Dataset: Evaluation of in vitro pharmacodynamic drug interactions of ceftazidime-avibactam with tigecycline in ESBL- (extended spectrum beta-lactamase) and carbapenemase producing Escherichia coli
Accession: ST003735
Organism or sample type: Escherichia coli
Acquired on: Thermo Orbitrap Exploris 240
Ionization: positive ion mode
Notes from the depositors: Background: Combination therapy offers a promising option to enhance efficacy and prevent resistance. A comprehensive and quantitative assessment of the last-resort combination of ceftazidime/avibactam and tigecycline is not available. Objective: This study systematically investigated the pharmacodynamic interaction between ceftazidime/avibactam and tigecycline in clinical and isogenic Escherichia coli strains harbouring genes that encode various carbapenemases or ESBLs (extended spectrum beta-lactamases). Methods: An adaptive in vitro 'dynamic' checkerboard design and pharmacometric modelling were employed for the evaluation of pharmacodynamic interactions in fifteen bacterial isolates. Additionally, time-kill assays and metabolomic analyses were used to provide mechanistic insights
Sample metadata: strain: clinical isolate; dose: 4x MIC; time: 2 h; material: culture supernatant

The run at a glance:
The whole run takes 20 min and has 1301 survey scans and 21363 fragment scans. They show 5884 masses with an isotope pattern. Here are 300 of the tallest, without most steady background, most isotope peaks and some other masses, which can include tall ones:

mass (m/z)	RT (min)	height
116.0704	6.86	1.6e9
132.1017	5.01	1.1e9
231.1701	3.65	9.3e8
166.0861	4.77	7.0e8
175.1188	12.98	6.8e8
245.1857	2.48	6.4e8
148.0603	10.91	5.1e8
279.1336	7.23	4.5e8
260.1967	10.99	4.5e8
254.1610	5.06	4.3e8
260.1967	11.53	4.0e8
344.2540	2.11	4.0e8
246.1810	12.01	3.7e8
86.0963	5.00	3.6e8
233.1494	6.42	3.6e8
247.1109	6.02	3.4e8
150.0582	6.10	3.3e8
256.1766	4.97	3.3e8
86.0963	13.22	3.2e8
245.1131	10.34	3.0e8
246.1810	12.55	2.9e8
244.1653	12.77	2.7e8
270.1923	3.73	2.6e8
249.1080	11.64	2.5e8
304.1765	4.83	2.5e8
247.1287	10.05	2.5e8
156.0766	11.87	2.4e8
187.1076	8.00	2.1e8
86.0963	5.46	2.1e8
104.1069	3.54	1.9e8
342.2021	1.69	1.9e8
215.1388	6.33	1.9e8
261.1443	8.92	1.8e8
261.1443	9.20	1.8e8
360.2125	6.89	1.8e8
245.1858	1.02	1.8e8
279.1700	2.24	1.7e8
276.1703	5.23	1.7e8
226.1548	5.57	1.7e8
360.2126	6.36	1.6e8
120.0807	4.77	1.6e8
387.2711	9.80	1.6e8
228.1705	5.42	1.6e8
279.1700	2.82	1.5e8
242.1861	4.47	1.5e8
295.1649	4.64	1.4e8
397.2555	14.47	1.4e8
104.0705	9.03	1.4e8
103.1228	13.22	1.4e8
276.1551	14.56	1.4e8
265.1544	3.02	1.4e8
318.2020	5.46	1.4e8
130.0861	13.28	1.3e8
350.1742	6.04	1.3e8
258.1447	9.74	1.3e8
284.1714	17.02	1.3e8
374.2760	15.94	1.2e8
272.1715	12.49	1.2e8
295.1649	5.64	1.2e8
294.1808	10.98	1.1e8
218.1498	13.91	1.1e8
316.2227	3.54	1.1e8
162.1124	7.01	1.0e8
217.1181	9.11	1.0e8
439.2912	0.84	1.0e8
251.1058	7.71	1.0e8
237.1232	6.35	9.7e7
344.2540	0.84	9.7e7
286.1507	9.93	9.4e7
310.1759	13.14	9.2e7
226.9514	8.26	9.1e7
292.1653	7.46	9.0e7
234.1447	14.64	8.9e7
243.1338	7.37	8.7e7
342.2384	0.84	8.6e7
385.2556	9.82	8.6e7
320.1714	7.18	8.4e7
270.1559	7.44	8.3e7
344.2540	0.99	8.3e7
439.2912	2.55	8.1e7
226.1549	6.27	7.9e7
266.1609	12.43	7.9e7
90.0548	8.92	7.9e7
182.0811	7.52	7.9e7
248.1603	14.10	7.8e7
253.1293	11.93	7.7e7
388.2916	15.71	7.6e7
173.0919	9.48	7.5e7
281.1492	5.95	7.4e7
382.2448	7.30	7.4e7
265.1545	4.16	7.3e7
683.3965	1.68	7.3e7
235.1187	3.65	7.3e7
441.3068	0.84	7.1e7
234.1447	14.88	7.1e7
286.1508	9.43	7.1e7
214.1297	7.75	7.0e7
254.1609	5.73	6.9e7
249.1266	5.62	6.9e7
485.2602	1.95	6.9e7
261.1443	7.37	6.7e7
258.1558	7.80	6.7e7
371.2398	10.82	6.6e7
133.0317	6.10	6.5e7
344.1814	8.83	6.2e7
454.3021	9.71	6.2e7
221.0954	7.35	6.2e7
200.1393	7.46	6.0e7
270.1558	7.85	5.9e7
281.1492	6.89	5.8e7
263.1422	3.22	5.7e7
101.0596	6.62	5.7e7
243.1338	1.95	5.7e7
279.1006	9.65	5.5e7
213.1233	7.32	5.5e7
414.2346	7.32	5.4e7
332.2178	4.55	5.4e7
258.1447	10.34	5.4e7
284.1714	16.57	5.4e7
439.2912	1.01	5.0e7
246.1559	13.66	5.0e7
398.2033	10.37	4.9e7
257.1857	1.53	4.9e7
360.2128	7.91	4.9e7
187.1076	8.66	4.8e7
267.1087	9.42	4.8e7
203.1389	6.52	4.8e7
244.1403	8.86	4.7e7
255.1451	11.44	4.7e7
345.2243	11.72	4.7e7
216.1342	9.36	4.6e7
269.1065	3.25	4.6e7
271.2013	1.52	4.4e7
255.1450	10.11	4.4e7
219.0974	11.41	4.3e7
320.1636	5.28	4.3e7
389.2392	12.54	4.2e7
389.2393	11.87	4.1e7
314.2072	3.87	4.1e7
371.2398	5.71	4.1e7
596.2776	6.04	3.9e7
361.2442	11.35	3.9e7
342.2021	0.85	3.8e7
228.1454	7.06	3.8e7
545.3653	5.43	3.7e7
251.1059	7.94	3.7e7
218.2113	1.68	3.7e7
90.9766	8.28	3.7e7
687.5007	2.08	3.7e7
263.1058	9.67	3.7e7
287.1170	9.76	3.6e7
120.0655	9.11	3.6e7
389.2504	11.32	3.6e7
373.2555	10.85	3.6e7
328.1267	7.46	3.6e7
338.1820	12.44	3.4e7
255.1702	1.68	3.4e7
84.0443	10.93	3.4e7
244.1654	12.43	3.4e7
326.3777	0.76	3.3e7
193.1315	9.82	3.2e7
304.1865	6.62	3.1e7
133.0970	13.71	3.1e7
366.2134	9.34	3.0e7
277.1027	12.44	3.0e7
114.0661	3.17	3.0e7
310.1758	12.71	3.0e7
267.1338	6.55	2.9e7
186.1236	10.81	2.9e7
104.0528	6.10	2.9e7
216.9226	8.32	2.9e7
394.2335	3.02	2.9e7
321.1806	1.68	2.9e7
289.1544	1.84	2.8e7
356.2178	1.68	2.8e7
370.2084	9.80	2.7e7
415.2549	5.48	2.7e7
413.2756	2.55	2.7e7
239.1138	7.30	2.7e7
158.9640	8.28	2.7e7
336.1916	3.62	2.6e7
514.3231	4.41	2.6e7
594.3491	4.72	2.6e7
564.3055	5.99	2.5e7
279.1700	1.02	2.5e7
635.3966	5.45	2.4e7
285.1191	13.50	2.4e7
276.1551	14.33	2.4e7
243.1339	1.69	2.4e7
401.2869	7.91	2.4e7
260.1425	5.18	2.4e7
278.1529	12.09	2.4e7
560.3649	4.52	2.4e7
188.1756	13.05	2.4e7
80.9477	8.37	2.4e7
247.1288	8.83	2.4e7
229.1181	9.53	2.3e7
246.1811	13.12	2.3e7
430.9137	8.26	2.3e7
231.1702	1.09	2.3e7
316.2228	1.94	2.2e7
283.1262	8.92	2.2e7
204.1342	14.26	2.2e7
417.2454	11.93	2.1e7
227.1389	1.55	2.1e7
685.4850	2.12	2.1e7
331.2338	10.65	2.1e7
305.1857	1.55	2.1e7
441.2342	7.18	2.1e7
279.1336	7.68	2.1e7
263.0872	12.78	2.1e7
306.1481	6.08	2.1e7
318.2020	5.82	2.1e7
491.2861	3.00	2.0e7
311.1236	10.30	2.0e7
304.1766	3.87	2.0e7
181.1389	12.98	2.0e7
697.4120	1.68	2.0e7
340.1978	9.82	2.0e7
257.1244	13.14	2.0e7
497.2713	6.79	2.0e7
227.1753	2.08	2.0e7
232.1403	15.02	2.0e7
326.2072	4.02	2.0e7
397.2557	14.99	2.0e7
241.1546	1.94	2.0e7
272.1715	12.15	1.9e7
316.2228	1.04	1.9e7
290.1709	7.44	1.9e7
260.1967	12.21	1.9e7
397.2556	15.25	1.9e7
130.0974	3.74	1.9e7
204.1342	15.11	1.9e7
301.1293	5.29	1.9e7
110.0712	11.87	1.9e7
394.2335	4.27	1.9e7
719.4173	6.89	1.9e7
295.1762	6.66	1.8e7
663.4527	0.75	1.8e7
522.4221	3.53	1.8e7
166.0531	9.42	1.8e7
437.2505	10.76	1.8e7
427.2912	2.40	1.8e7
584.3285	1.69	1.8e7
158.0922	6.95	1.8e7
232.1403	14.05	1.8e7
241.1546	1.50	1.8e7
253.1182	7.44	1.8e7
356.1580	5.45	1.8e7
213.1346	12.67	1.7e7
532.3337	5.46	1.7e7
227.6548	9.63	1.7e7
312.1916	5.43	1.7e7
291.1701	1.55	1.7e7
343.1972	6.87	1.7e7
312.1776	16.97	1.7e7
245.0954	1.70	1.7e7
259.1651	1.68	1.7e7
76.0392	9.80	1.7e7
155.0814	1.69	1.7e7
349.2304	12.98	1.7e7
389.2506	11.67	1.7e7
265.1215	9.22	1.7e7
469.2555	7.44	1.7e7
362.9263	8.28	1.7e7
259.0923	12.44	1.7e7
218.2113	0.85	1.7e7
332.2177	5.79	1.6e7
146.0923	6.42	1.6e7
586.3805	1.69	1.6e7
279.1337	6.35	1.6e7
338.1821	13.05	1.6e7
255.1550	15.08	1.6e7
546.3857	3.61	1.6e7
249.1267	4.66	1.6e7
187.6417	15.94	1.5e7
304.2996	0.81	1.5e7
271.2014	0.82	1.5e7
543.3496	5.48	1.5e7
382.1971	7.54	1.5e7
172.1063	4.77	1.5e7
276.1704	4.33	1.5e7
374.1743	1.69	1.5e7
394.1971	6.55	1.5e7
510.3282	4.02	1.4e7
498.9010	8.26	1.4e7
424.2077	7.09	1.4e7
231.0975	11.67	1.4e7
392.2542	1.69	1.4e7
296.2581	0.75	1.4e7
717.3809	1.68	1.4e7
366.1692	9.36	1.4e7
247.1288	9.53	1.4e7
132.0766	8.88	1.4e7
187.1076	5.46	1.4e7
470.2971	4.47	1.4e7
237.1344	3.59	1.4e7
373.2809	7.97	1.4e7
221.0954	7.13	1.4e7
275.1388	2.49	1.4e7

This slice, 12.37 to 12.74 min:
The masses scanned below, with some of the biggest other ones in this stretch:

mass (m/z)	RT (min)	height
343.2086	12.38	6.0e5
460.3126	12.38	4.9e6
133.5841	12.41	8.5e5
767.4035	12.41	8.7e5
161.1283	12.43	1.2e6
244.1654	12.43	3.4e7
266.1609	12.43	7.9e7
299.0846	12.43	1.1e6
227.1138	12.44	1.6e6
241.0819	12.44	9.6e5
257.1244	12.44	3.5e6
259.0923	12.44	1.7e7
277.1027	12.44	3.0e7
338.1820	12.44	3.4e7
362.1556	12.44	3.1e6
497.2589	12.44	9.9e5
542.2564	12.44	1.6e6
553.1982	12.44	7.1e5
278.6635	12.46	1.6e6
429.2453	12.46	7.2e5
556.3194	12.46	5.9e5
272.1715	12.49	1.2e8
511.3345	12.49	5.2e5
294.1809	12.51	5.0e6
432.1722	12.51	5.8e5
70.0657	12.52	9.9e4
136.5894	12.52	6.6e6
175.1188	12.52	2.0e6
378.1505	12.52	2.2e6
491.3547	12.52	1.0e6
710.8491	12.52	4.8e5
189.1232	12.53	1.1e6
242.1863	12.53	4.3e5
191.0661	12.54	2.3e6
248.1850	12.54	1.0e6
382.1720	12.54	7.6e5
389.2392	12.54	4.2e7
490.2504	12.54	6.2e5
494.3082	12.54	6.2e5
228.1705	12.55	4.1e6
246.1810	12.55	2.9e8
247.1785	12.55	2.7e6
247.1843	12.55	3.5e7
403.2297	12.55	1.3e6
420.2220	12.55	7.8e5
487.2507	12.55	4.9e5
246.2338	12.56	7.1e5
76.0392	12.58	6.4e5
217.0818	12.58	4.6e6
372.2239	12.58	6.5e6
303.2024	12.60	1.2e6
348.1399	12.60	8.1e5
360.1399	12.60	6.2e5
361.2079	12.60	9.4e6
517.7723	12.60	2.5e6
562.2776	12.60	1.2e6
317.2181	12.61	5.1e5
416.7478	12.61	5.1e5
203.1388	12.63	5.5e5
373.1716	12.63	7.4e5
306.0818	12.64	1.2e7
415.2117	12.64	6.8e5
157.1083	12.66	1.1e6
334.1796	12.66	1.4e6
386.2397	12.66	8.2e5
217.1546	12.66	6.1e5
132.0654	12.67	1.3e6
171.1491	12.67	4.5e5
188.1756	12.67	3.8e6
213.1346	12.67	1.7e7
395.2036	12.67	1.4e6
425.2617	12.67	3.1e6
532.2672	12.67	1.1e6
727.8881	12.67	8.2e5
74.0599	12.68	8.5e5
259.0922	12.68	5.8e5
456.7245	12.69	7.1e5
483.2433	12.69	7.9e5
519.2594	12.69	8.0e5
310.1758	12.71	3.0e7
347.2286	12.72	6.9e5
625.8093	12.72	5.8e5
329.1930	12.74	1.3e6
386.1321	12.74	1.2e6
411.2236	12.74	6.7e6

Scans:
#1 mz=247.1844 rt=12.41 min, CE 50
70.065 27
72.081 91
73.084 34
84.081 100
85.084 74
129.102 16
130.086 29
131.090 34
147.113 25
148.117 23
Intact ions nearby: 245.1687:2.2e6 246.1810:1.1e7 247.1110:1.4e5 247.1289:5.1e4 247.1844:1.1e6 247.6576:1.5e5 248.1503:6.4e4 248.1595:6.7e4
Ion C11H24N3O3+, likely [M+H]+ of C11H23N3O3; structure open. Confidence 0.93. Class: Carboxylic acids and derivatives. The selected precursor is its M+1 isotope peak.

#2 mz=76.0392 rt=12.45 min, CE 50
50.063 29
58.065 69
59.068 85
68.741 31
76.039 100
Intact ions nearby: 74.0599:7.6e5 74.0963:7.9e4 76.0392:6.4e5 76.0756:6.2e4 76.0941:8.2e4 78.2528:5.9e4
Ion formula probably C2H6NO2+. Much of the strong signal is not assigned to this ion.

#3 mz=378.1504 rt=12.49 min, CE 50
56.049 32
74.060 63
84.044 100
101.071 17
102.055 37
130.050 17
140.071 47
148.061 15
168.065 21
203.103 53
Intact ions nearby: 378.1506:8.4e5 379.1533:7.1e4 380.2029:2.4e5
Fragments: 203.103 C8H15N2O4+, 140.071 C7H10NO2+, 102.055 C4H8NO2+, 84.044 C4H6NO+, 74.060 C3H8NO+, 56.049 C3H6N+. [M+H]+ of C14H23N3O9; a weak lead is Thr-Glu-Glu, CC(O)C(N)C(=O)NC(CCC(=O)O)C(=O)NC(CCC(=O)O)C(=O)O or something close to it. Confidence 0.52.

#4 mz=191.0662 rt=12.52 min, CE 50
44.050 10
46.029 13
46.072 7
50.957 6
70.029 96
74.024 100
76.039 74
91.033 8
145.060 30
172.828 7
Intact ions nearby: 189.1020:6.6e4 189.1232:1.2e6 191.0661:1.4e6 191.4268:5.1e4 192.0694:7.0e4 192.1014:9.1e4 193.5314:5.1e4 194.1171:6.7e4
Precursor loses CH2O2 to 145.060. Fragments: 145.060 C5H9N2O3+, 76.039 C2H6NO2+, 74.024 C2H4NO2+, 70.029 C3H4NO+. Tentatively H-ASP(GLY-OH)-OH, NC(CC(=O)NCC(=O)O)C(=O)O (C6H10N2O5, [M+H]+). Confidence 0.58.
Structure candidates for C6H10N2O5 [M+H]+, most likely first:
- H-ASP(GLY-OH)-OH, NC(CC(=O)NCC(=O)O)C(=O)O, p=0.58
- NC(CC(=O)O)C(=O)NCC(=O)O, p=0.08
- none of these, p=0.34

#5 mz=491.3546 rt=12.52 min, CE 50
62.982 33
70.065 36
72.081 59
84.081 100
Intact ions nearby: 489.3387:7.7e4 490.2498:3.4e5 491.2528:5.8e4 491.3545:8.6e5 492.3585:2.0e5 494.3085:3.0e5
Ion C22H47N6O6+, likely [2M+H]+ of C11H23N3O3; structure open. Confidence 0.80. Class: Carboxylic acids and derivatives. This ion alone may not settle the call.

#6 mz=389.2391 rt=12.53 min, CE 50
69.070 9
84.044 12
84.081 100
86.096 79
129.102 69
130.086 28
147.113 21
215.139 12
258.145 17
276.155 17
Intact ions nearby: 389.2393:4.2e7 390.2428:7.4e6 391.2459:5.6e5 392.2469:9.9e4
Fragment formulas: 258.145 C11H20N3O4+, 147.113 C6H15N2O2+, 130.086 C6H12NO2+, 129.102 C6H13N2O+, 86.096 C5H12N+, 84.081 C5H10N+. [M+H]+ of C17H32N4O6; a weak lead is Lys-Ile-Glu, CCC(C)C(NC(=O)C(N)CCCCN)C(=O)NC(CCC(=O)O)C(=O)O or something close to it. Confidence 0.50. Class: Polypeptides.
Structure candidates for C17H32N4O6 [M+H]+, most likely first:
- Lys-Ile-Glu, CCC(C)C(NC(=O)C(N)CCCCN)C(=O)NC(CCC(=O)O)C(=O)O, p=0.30
- Lys-Leu-Glu, CC(C)CC(NC(=O)C(N)CCCCN)C(=O)NC(CCC(=O)O)C(=O)O, p=0.11
- none of these, p=0.59

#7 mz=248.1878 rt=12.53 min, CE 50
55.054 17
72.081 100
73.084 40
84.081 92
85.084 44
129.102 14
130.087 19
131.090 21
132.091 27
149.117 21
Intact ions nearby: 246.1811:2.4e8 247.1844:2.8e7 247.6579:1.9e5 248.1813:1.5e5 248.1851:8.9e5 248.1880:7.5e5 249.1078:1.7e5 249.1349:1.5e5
Ion C11H24N3O3+, likely [M+H]+ of C11H23N3O3; structure open. Confidence 0.85. Class: Carboxylic acids and derivatives. The selected precursor is its M+2 isotope peak. The spectrum may be mixed.

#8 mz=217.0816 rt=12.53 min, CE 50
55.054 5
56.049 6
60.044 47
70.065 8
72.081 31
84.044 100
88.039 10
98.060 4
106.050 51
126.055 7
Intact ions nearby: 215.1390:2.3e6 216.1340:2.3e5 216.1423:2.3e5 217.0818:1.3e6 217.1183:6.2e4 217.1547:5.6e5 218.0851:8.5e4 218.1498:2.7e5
Assigned product ions: 106.050 C3H8NO3+, 88.039 C3H6NO2+, 84.044 C4H6NO+, 72.081 C4H10N+, 70.065 C4H8N+, 60.044 C2H6NO+. [M+H]+ of C8H12N2O5; a weak lead is O=C1CCC(C(=O)NC(CO)C(=O)O)N1 or something close to it. Confidence 0.51. Class: Carboxylic acids and derivatives.
Structure candidates, most likely first:
- O=C1CCC(C(=O)NC(CO)C(=O)O)N1 as [M+H]+, p=0.46
- H-glu-ser-oh, NC(CCC(=O)O)C(=O)NC(CO)C(=O)O as [M+H-H2O]+, p=0.09
- none of these, p=0.45

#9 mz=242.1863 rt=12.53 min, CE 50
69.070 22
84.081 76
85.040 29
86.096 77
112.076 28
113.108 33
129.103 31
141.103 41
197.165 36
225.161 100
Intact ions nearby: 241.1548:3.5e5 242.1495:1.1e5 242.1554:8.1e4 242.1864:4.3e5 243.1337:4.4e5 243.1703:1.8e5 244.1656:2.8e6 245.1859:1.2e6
Precursor loses NH3 to 225.161, CH3NO to 197.165. Assigned ions: 225.161 C12H21N2O2+, 141.103 C7H13N2O+, 86.096 C5H12N+, 84.081 C5H10N+. Ion C12H24N3O2+, likely [M+H]+ of C12H23N3O2; structure open. Confidence 0.74.
Structure candidates for C12H23N3O2 [M+H]+, most likely first:
- 3-(4-aminobutyl)-6-(2-methylpropyl)piperazine-2,5-dione, CC(C)CC1NC(=O)C(CCCCN)NC1=O, p=0.23
- 3-(4-aminobutyl)-6-[(2S)-butan-2-yl]piperazine-2,5-dione, CCC(C)C1NC(=O)C(CCCCN)NC1=O (in silico), p=0.04
- none of these, p=0.73

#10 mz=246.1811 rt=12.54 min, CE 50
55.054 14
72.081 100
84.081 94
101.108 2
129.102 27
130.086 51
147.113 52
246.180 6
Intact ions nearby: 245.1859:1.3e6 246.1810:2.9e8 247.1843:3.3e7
Appears at about the same time as scan 5, and the two masses fit one molecule, C11H23N3O3, as [2M+H]+ there and [M+H]+ here. Fragments: 147.113 C6H15N2O2+, 130.086 C6H12NO2+, 129.102 C6H13N2O+, 84.081 C5H10N+, 72.081 C4H10N+, 55.054 C4H7+. [M+H]+ of C11H23N3O3; a weak lead is Valyllysine, CC(C)C(N)C(=O)NC(CCCCN)C(=O)O or something close to it. Confidence 0.62.

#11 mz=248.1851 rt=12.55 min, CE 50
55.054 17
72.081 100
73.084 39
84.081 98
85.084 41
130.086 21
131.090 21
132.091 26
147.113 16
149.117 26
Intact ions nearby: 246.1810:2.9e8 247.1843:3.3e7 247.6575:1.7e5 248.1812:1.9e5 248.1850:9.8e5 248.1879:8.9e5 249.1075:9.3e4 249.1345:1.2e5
Fragments with one fitting formula: 149.117 C7H17O3+, 130.086 C6H12NO2+, 84.081 C5H10N+, 72.081 C4H10N+, 55.054 C4H7+. Often a marker: 84.081 (lysine or pipecolate immonium); isomers are possible. No formula scored well. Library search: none. The spectrum may be mixed.

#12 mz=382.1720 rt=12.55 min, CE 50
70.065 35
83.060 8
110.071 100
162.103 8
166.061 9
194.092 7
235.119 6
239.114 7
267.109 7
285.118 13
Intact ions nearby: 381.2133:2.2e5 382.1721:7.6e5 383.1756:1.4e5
Assigned ions: 110.071 C5H8N3+, 70.065 C4H8N+. Composition C16H24N5O6+; not identified further. Confidence 1.00.

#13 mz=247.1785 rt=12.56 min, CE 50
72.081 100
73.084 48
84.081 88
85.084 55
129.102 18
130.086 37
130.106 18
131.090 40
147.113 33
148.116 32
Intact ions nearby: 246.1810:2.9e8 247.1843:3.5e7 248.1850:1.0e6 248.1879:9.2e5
Fragments with one fitting formula: 130.086 C6H12NO2+, 129.102 C6H13N2O+, 84.081 C5H10N+, 72.081 C4H10N+. Often a marker: 84.081 (lysine or pipecolate immonium); isomers are possible. No formula scored well. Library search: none. The spectrum may be mixed.

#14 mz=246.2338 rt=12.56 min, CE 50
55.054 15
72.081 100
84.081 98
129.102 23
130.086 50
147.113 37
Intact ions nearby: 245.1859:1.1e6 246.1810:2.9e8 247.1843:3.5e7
No formula scored well. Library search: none. The spectrum may be mixed.

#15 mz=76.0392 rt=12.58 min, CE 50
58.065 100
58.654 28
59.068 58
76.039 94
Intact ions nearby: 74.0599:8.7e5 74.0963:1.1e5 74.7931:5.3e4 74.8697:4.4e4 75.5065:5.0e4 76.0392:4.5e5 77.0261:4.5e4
Ion formula probably C2H6NO2+. Much of the strong signal is not assigned to this ion.

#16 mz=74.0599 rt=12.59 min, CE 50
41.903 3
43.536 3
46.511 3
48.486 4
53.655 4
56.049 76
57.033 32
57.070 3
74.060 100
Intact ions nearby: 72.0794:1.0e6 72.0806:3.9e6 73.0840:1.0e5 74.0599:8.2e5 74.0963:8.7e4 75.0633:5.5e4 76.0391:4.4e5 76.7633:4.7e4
Precursor loses NH3 to 57.033, H2O to 56.049. Assigned ions: 57.033 C3H5O+, 56.049 C3H6N+. Ion C3H8NO+, likely [M+H]+ of C3H7NO; structure open. Confidence 0.92.
Structure candidates for C3H7NO [M+H]+, most likely first:
- Aminoacetone, CC(=O)CN, p=0.46
- none of these, p=0.54

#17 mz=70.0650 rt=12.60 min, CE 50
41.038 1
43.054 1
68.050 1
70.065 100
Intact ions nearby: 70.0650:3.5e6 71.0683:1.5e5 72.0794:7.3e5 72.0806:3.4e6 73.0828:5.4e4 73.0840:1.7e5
Comes out with scan 5, which has this ion among its fragments, so it may be a piece broken off in the ion source. Without that clue: Precursor loses HCN to 43.054. Composition C4H8N+; not identified further. Possibly formed in the source. Confidence 0.99.

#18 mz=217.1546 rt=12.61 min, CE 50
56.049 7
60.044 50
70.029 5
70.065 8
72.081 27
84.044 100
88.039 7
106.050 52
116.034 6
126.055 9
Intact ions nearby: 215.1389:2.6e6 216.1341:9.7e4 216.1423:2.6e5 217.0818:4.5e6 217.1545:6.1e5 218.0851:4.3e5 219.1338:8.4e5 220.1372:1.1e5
Fragment formulas: 106.050 C3H8NO3+, 84.044 C4H6NO+, 72.081 C4H10N+, 70.065 C4H8N+, 60.044 C2H6NO+, 56.049 C3H6N+. Ion C10H21N2O3+, likely [M+H]+ of C10H20N2O3; structure open. Confidence 0.84. The spectrum may be mixed.

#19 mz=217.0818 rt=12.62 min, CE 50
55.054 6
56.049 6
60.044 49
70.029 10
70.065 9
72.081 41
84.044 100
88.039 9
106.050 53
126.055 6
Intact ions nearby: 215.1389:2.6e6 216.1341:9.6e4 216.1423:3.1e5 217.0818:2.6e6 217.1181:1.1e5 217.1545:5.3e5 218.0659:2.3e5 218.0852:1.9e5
Fragments: 106.050 C3H8NO3+, 84.044 C4H6NO+, 72.081 C4H10N+, 60.044 C2H6NO+. [M+H]+ of C8H12N2O5; a weak lead is O=C1CCC(C(=O)NC(CO)C(=O)O)N1 or something close to it. Confidence 0.51. Class: Carboxylic acids and derivatives.
Structure candidates, most likely first:
- O=C1CCC(C(=O)NC(CO)C(=O)O)N1 as [M+H]+, p=0.46
- H-glu-ser-oh, NC(CCC(=O)O)C(=O)NC(CO)C(=O)O as [M+H-H2O]+, p=0.09
- none of these, p=0.45

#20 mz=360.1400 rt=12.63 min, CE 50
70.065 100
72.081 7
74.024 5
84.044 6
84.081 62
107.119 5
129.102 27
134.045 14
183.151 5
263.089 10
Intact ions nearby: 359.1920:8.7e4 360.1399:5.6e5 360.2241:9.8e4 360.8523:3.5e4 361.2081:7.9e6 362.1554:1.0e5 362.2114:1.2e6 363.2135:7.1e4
Fragments: 84.081 C5H10N+, 70.065 C4H8N+. Composition C14H22N3O8+; not identified further. Confidence 1.00.

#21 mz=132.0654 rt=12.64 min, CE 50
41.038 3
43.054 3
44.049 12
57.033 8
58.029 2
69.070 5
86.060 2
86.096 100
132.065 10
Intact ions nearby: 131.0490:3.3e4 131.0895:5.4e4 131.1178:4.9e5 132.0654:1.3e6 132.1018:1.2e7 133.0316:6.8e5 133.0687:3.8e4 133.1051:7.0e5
Peaks explained: 57.033 C3H5O+, 44.049 C2H6N+. Composition C5H10NO3+; not identified further. Much of the strong signal is not assigned to this ion. The spectrum may be mixed.

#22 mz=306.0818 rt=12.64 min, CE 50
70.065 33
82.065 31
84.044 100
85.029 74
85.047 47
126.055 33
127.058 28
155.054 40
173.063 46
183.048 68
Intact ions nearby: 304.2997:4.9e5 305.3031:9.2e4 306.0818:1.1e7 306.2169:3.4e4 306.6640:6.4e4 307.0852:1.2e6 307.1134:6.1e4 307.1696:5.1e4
Peaks explained: 126.055 C6H8NO2+, 85.029 C4H5O2+, 84.044 C4H6NO+, 70.065 C4H8N+. Ion formula probably C11H16NO9+. Confidence 0.64.

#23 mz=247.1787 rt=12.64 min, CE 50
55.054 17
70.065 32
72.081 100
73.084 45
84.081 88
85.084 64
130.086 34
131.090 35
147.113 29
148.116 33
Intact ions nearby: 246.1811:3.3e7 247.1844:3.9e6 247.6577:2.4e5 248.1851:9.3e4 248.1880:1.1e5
Fragments with one fitting formula: 130.086 C6H12NO2+, 84.081 C5H10N+, 72.081 C4H10N+, 70.065 C4H8N+, 55.054 C4H7+. Often a marker: 84.081 (lysine or pipecolate immonium), 70.065 (proline immonium); isomers are possible. No formula scored well. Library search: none. The spectrum may be mixed.

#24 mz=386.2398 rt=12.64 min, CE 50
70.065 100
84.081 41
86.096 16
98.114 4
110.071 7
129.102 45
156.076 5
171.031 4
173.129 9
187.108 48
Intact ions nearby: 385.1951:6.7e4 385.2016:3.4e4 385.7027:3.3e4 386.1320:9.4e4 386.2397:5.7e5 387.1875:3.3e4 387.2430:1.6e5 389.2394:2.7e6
Peaks explained: 187.108 C8H15N2O3+, 70.065 C4H8N+. Ion C17H32N5O5+, likely [M+H]+ of C17H31N5O5; structure open. Confidence 0.89. Class: Polypeptides.
Structure candidates for C17H31N5O5 [M+H]+, most likely first:
- CC(N)C(=O)NC(CCCCN)C(=O)N1CCCC1C(=O)NC(C)C(=O)O (in silico), p=0.07
- CC(NC(=O)C1CCCN1C(=O)C(C)NC(=O)C(N)CCCCN)C(=O)O (in silico), p=0.03
- none of these, p=0.90

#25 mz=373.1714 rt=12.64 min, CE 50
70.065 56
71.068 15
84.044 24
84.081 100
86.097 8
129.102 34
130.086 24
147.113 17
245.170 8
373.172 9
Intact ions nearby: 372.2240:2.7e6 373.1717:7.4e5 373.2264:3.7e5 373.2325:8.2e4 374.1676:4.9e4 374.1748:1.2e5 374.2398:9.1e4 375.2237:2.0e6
Assigned ions: 130.086 C6H12NO2+, 129.102 C6H13N2O+, 84.081 C5H10N+, 70.065 C4H8N+. Ion C15H25N4O7+, likely [M+H]+ of C15H24N4O7; structure open. Confidence 0.87.
Structure candidates for C15H24N4O7 [M+H]+, most likely first:
- PyroGlu-Asp-Lys, NCCCCC(NC(=O)C(CC(=O)O)NC(=O)C1CCC(=O)N1)C(=O)O, p=0.17
- none of these, p=0.83

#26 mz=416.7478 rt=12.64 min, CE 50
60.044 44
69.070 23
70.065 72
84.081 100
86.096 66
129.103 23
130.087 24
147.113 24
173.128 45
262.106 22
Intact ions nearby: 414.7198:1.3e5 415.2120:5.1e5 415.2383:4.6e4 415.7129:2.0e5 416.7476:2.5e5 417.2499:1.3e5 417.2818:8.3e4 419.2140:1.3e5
Fragments with one fitting formula: 173.128 C8H17N2O2+, 86.096 C5H12N+, 84.081 C5H10N+, 70.065 C4H8N+, 60.044 C2H6NO+. Often a marker: 86.096 (leucine or isoleucine immonium), 84.081 (lysine or pipecolate immonium), 70.065 (proline immonium); isomers are possible. No formula scored well. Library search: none.

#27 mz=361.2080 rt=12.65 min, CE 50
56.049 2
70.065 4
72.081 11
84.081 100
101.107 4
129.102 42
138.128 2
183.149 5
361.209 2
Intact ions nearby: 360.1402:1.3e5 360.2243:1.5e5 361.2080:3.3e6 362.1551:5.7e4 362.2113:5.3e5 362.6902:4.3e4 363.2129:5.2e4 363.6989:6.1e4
Fragments: 183.149 C10H19N2O+, 129.102 C6H13N2O+, 101.107 C5H13N2+, 84.081 C5H10N+, 72.081 C4H10N+. [M+H]+ of C15H28N4O6; a weak lead is Lys-Val-Asp, CC(C)C(NC(=O)C(N)CCCCN)C(=O)NC(CC(=O)O)C(=O)O or something close to it. Confidence 0.52.
Structure candidates for C15H28N4O6 [M+H]+, most likely first:
- Lys-Val-Asp, CC(C)C(NC(=O)C(N)CCCCN)C(=O)NC(CC(=O)O)C(=O)O, p=0.46
- none of these, p=0.54

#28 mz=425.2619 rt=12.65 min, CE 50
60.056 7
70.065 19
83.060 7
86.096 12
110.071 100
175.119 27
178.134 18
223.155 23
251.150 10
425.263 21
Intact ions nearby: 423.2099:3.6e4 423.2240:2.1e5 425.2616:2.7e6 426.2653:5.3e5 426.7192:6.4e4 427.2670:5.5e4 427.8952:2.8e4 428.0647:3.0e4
Assigned ions: 175.119 C6H15N4O2+, 110.071 C5H8N3+. [M+H]+ of C18H32N8O4; a weak lead is CC(C)CC(NC(=O)C(N)Cc1cnc[nH]1)C(=O)NC(CCCN=C(N)N)C(=O)O or something close to it. Confidence 0.53.
Structure candidates for C18H32N8O4 [M+H]+, most likely first:
- CC(C)CC(NC(=O)C(N)Cc1cnc[nH]1)C(=O)NC(CCCN=C(N)N)C(=O)O, p=0.17
- histidylisoleucylarginine, CCC(C)C(NC(=O)C(N)Cc1cnc[nH]1)C(=O)NC(CCCN=C(N)N)C(=O)O, p=0.11
- none of these, p=0.72

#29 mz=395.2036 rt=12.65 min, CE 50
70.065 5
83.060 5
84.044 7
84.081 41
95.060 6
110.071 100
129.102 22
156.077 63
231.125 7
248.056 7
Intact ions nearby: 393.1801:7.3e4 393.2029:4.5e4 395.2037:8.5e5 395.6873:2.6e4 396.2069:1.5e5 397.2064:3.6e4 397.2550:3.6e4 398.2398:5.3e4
Fragment formulas: 156.077 C6H10N3O2+, 110.071 C5H8N3+. Ion C17H27N6O5+, likely [M+H-H2O]+ of C17H28N6O6; structure open. Confidence 0.84.
Structure candidates for C17H26N6O5 [M+H]+, most likely first:
- NCCCCC(NC(=O)C1CCC(=O)N1)C(=O)NC(Cc1cnc[nH]1)C(=O)O (in silico), p=0.09
- PyroGlu-His-Lys, NCCCCC(NC(=O)C(Cc1cnc[nH]1)NC(=O)C1CCC(=O)N1)C(=O)O, p=0.03
- none of these, p=0.88

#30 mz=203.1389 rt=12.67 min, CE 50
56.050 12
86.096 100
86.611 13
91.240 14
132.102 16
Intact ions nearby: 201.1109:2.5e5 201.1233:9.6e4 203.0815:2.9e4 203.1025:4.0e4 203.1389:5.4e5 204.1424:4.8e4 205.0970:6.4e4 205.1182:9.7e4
Assigned product ions: 132.102 C6H14NO2+, 86.096 C5H12N+, 56.050 C3H6N+. Composition C9H19N2O3+; not identified further. Confidence 1.00.
Structure candidates for C9H18N2O3 [M+H]+, most likely first:
- Ala-Leu, CC(C)CC(NC(=O)C(C)N)C(=O)O, p=0.42
- Ala-Ile, CCC(C)C(NC(=O)C(C)N)C(=O)O, p=0.04
- Leu-ala, CC(C)CC(N)C(=O)NC(C)C(=O)O, p=0.03
- none of these, p=0.51

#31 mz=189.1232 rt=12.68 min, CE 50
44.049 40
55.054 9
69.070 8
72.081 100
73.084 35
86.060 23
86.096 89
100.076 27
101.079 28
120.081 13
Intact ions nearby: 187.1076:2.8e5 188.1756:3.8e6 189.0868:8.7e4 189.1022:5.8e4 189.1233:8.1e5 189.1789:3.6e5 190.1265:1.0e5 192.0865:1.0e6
Fragments: 86.096 C5H12N+, 72.081 C4H10N+. Composition C8H17N2O3+; not identified further. Confidence 1.00. Class: Carboxylic acids and derivatives. Possibly formed in the source.

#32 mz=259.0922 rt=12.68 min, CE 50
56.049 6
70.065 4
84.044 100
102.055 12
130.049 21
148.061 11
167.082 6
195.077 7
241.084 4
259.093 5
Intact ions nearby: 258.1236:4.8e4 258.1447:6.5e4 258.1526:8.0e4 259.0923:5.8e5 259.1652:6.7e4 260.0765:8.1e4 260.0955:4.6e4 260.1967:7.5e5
Fragment formulas: 130.049 C5H8NO3+, 84.044 C4H6NO+. Composition C10H15N2O6+; not identified further. Confidence 1.00.

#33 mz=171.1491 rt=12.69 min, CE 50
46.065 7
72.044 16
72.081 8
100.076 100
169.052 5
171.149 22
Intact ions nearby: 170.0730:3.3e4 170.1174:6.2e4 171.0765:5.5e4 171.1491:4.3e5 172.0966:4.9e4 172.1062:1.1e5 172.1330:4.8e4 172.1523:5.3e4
Assigned product ions: 100.076 C5H10NO+, 72.081 C4H10N+, 72.044 C3H6NO+. Composition C9H19N2O+; not identified further. Confidence 0.91.

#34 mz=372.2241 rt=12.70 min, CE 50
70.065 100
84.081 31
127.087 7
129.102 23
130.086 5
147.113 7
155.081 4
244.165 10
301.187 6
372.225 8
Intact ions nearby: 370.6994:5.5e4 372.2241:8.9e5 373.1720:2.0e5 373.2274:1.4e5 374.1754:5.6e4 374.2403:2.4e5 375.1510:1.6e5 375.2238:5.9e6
Fragments: 244.165 C11H22N3O3+, 147.113 C6H15N2O2+, 129.102 C6H13N2O+, 127.087 C6H11N2O+, 84.081 C5H10N+, 70.065 C4H8N+. Ion C16H30N5O5+, likely [M+H]+ of C16H29N5O5; structure open. Confidence 0.99.
Structure candidates for C16H29N5O5 [M+H]+, most likely first:
- CC(N)C(=O)NCC(=O)N1CCCC1C(=O)NC(CCCCN)C(=O)O (in silico), p=0.23
- none of these, p=0.77

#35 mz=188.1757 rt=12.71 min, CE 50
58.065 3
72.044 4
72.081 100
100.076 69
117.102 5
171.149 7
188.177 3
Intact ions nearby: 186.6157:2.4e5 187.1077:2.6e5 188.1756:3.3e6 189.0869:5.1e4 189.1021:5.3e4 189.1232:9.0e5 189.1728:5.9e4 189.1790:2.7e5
Peaks explained: 171.149 C9H19N2O+, 117.102 C5H13N2O+, 100.076 C5H10NO+, 72.081 C4H10N+. Level 3: C9H21N3O | [M+H]+ | N1-Acetylspermidine or isomer | CC(=O)NCCCNCCCCN

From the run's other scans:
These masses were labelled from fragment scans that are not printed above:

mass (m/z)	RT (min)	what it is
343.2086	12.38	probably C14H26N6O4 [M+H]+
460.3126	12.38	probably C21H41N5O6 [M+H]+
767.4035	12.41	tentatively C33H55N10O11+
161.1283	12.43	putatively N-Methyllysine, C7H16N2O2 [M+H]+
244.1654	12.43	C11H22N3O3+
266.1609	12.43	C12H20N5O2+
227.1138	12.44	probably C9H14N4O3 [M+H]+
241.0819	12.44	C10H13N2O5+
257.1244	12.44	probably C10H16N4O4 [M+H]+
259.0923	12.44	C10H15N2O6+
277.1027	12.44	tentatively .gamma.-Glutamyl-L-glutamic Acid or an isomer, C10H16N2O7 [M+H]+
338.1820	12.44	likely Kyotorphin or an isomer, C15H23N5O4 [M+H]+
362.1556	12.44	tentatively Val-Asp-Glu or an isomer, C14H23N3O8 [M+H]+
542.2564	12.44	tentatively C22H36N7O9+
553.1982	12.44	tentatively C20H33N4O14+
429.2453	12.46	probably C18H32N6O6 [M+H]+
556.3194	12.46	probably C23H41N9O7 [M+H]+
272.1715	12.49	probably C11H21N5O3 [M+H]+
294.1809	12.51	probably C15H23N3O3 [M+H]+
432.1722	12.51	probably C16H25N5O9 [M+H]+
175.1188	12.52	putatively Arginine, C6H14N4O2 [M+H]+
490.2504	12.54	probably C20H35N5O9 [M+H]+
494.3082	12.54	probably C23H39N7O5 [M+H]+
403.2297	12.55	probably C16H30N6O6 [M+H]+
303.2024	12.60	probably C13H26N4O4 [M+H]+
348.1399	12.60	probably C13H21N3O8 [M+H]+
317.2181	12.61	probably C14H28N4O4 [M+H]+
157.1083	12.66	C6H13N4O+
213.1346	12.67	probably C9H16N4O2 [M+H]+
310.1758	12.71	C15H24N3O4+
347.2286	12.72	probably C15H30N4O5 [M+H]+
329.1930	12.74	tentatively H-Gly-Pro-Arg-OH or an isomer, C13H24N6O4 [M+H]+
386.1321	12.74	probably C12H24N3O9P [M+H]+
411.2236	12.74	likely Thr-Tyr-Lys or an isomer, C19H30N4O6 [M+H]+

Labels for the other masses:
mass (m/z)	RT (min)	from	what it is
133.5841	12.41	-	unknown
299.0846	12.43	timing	probably [M+Na]+ of the molecule that gives 277.1027 (tentatively .gamma.-Glutamyl-L-glutamic Acid or an isomer)
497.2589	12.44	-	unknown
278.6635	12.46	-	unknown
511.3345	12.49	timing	probably [M+NH4]+ of the molecule that gives 494.3082 (C23H39N7O5)
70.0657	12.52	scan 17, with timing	C4H8N+, probably an in-source fragment of the molecule that gives 382.1720 (C16H24N5O6+)
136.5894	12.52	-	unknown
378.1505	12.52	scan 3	tentatively Thr-Glu-Glu or an isomer, C14H23N3O9 [M+H]+
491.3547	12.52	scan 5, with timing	probably [2M+H]+ of the molecule that gives 246.1810 (tentatively Valyllysine or an isomer)
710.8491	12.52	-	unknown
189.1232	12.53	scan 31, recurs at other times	C8H17N2O3+ (perhaps background, or a peak's tail)
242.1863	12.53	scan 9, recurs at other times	probably C12H23N3O2 [M+H]+ (perhaps background, or a peak's tail)
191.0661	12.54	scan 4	tentatively H-ASP(GLY-OH)-OH, C6H10N2O5 [M+H]+
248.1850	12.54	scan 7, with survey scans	probably an isotope peak of 246.1810
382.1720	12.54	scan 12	C16H24N5O6+
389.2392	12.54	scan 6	tentatively Lys-Ile-Glu or an isomer, C17H32N4O6 [M+H]+
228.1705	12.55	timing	probably [M+H-H2O]+ of the molecule that gives 246.1810 (tentatively Valyllysine or an isomer)
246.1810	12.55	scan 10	tentatively Valyllysine or an isomer, C11H23N3O3 [M+H]+
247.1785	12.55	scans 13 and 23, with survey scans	probably an isotope peak of 246.1810
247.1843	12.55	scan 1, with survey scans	probably an isotope peak of 246.1810
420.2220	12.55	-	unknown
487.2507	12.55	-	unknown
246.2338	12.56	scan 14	unknown
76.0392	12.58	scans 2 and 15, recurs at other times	tentatively C2H6NO2+ (the spectrum may be mixed) (perhaps background, or a peak's tail)
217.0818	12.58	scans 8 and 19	tentatively O=C1CCC(C(=O)NC(CO)C(=O)O)N1 or an isomer, C8H12N2O5 [M+H]+
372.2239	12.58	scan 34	probably C16H29N5O5 [M+H]+
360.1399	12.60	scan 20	C14H22N3O8+
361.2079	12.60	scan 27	tentatively Lys-Val-Asp or an isomer, C15H28N4O6 [M+H]+
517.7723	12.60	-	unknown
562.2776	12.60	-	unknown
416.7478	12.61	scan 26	unknown
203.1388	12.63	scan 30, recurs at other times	C9H19N2O3+ (perhaps background, or a peak's tail)
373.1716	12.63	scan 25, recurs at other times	probably C15H24N4O7 [M+H]+ (perhaps background, or a peak's tail)
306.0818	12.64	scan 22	tentatively C11H16NO9+
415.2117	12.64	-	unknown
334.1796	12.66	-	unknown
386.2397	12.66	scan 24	probably C17H31N5O5 [M+H]+
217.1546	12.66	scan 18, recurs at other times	probably C10H20N2O3 [M+H]+ (the spectrum may be mixed) (perhaps background, or a peak's tail)
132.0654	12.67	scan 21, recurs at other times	probably C5H10NO3+ (the spectrum may be mixed) (perhaps background, or a peak's tail)
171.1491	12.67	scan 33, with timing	probably [M+H-NH3]+ of the molecule that gives 188.1756 (tentatively N1-Acetylspermidine or an isomer)
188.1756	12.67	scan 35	tentatively N1-Acetylspermidine or an isomer, C9H21N3O [M+H]+
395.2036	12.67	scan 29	probably C17H28N6O6 [M+H-H2O]+
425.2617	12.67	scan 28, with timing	tentatively CC(C)CC(NC(=O)C(N)Cc1cnc[nH]1)C(=O)NC(CCCN=C(N)N)C(=O)O or an isomer, C18H32N8O4 [M+H]+, though it may just be [2M+H]+ of the molecule that gives 213.1346 (C9H16N4O2)
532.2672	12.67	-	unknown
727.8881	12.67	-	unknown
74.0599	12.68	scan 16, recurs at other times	probably C3H7NO [M+H]+ (perhaps background, or a peak's tail)
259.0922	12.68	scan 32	C10H15N2O6+
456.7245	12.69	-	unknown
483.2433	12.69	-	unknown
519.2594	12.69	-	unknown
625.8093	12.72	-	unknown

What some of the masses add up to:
- At 12.44 min, 2 masses probably come from one molecule, tentatively .gamma.-Glutamyl-L-glutamic Acid or an isomer (C10H16N2O7): 277.1027 [M+H]+ and 299.0846 [M+Na]+.
- At 12.54 min, 2 masses probably come from one molecule, C23H39N7O5: 494.3082 [M+H]+ and 511.3345 [M+NH4]+.
- At 12.55 min, 3 masses probably come from one molecule, tentatively Valyllysine or an isomer (C11H23N3O3): 246.1810 [M+H]+, 228.1705 [M+H-H2O]+ and 491.3547 [2M+H]+.
- At 12.67 min, 2 masses probably come from one molecule, tentatively N1-Acetylspermidine or an isomer (C9H21N3O): 188.1756 [M+H]+ and 171.1491 [M+H-NH3]+.